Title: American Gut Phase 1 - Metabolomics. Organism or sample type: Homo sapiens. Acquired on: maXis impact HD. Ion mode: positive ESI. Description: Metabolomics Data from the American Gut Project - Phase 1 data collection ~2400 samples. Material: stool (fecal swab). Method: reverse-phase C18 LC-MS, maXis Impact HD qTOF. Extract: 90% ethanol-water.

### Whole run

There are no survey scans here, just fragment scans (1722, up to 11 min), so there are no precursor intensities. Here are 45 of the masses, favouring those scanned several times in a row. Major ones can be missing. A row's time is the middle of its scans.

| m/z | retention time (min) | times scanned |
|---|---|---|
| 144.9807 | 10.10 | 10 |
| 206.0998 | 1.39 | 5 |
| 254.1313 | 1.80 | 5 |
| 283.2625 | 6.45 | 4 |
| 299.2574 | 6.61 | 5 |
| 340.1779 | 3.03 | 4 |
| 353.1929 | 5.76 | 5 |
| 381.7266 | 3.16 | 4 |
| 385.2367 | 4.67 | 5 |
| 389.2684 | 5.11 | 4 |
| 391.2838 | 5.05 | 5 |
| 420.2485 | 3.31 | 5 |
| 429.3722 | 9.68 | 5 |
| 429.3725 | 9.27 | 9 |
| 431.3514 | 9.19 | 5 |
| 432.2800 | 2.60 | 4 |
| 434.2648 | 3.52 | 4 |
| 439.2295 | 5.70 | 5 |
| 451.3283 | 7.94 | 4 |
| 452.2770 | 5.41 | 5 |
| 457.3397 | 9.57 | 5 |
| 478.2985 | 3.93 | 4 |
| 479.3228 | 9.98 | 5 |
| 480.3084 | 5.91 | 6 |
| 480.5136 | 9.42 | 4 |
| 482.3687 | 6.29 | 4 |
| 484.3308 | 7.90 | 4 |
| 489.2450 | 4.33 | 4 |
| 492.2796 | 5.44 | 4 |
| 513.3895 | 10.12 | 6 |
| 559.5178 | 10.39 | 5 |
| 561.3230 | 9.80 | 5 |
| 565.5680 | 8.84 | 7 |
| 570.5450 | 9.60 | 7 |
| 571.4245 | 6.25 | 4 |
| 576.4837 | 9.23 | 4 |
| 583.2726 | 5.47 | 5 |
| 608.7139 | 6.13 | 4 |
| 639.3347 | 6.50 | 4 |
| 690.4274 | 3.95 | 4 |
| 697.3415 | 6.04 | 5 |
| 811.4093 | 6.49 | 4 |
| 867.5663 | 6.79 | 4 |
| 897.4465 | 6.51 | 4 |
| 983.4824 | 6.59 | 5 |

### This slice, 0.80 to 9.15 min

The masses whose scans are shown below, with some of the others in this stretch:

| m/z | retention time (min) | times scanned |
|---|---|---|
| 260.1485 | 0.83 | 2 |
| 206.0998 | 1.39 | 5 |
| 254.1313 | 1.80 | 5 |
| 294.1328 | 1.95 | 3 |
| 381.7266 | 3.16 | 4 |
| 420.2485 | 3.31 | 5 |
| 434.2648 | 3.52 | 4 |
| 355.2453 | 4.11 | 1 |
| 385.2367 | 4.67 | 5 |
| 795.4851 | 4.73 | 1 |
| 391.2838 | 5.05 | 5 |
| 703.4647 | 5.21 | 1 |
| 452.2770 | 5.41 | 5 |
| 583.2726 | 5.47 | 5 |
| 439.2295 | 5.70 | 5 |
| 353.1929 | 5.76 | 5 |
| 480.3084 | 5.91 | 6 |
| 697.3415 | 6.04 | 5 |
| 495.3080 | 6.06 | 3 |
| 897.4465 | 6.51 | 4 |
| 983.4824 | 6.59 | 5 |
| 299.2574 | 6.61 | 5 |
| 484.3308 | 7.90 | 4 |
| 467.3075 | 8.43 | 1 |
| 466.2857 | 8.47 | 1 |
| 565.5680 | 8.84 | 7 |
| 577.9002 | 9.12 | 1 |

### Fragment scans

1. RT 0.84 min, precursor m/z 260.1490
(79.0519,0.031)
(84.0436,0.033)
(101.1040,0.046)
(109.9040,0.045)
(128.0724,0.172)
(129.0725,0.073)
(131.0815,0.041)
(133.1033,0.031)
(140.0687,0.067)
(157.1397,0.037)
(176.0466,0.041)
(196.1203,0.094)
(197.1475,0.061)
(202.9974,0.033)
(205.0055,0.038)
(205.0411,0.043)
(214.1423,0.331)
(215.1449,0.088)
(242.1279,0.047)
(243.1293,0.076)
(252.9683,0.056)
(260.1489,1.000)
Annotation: Ion formula probably C12H22NO5+.

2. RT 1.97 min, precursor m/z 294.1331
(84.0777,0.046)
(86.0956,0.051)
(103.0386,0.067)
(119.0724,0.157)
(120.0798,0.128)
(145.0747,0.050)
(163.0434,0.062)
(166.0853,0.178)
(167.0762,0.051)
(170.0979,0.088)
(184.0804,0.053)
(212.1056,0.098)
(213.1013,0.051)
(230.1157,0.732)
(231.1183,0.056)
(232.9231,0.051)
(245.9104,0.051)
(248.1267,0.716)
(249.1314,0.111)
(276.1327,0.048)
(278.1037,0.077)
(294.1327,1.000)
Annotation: The ion is C15H20NO5+.
Peak formulas, by exact mass: 86.0956 C5H12N+; 103.0386 C4H7O3+ (C11H13NO2 lost); 119.0724 C8H9N+•; 120.0798 C8H10N+ (C7H10O5 lost); 166.0853 C9H12NO2+ (C6H8O3 lost); 212.1056 C14H14NO+; 230.1157 C14H16NO2+ (CH2O2 + H2O lost); 248.1267 C14H18NO3+ (CH2O2 lost); 294.1327 C15H20NO5+ (precursor)

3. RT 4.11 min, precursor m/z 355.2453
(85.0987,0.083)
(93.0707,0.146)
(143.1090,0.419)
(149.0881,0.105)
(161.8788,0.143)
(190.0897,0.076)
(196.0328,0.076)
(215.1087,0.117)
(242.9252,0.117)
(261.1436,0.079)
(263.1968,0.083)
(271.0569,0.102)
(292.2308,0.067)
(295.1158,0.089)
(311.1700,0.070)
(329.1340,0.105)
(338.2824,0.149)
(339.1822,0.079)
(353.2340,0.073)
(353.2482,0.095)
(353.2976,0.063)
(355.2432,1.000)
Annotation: The ion is C18H36NaO5+. Another ion of the same compound would help confirm this. Some main peaks are unassigned, so the spectrum may be mixed.

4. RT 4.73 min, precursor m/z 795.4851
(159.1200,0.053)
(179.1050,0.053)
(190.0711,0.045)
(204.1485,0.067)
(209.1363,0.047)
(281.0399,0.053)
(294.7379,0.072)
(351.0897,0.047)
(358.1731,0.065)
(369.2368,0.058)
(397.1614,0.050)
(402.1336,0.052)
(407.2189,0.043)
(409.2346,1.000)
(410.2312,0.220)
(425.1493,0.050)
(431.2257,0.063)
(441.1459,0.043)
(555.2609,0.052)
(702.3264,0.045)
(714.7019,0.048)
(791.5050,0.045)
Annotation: Ion formula probably C48H68NaO8+. Another ion of the same compound would help confirm this.
Peak formulas, by exact mass: 179.1050 C9H16NaO2+; 281.0399 C14H10NaO5+; 410.2312 C22H34O7+•

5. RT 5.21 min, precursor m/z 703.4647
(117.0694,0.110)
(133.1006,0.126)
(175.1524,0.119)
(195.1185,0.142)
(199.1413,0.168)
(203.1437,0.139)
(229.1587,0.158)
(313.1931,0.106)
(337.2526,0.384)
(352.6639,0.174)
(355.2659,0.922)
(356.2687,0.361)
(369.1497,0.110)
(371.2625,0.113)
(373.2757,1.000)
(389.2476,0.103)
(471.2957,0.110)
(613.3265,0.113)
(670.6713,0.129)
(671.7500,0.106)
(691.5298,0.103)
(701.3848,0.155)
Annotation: Fragments with one fitting formula: 133.1006 C10H13+, 117.0694 C9H9+.

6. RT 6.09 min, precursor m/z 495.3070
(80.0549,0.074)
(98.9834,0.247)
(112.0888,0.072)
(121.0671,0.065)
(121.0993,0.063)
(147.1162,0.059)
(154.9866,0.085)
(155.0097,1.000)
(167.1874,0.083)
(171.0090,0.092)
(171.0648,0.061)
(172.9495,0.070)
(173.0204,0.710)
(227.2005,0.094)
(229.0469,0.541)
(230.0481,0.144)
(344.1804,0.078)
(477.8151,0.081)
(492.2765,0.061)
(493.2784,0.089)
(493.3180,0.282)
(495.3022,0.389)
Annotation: A weak lead: LPG O-18:2, C24H47O8P, [M+H]+.
Peak formulas, by exact mass: 98.9834 H4O4P+; 147.1162 C11H15+; 155.0097 C3H8O5P+; 171.0648 C8H11O4+; 173.0204 C3H10O6P+; 227.2005 C14H27O2+; 229.0469 C6H14O7P+; 495.3022 C24H48O8P+ (precursor)

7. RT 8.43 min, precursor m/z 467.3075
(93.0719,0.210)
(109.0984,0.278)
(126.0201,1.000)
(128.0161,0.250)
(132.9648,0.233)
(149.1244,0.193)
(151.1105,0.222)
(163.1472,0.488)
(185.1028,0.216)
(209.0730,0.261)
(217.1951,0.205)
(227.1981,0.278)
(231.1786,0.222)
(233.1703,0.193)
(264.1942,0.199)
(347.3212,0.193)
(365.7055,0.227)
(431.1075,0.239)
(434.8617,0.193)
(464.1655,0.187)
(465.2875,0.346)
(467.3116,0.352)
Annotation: Fragments with one fitting formula: 163.1472 C12H19+.

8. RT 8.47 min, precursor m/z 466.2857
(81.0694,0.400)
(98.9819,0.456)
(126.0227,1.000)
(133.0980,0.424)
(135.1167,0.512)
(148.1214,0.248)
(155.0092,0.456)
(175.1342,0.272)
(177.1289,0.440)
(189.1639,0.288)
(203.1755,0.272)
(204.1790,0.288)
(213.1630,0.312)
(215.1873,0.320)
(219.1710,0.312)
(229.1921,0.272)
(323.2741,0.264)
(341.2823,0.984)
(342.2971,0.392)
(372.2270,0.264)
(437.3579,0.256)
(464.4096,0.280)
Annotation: Fragments with one fitting formula: 135.1167 C10H15+, 81.0694 C6H9+.

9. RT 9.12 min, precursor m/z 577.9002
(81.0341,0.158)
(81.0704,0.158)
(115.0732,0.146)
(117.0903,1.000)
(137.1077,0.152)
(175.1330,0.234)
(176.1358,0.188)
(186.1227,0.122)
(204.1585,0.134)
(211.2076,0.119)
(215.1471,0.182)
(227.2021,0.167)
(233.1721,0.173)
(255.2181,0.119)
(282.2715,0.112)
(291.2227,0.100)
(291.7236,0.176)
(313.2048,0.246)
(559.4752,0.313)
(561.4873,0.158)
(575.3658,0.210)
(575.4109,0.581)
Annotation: Fragments with one fitting formula: 137.1077 C8H13N2+, 81.0704 C6H9+, 81.0341 C5H5O+.

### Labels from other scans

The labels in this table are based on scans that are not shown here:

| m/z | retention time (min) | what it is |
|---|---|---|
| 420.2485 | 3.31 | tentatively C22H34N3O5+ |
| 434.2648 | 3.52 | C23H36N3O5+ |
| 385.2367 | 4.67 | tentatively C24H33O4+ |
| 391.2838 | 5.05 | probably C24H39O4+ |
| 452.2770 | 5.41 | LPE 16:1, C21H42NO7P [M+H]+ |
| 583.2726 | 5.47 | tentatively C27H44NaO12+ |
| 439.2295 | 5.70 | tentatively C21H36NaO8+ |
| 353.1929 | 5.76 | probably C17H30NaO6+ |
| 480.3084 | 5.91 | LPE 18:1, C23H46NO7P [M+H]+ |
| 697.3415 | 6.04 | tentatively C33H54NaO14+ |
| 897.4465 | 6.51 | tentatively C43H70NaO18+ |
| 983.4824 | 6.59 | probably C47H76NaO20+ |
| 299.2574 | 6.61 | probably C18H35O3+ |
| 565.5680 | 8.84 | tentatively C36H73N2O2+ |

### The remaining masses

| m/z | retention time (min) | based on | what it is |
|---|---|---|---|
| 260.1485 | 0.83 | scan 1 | tentatively C12H22NO5+ |
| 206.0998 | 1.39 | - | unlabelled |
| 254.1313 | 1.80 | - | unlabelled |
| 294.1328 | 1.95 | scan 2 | C15H20NO5+ |
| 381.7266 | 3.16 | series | likely an ethoxylated polymer, one of a series 44.026 Da apart in neutral mass |
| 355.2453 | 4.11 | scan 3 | probably C18H36NaO5+ (the spectrum may be mixed) |
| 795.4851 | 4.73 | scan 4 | tentatively C48H68NaO8+ |
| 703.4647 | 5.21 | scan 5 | unlabelled |
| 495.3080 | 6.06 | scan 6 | tentatively LPG O-18:2, C24H47O8P [M+H]+ |
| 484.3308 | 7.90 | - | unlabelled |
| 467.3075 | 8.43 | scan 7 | unlabelled |
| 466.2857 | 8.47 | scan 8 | unlabelled |
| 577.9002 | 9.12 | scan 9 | unlabelled |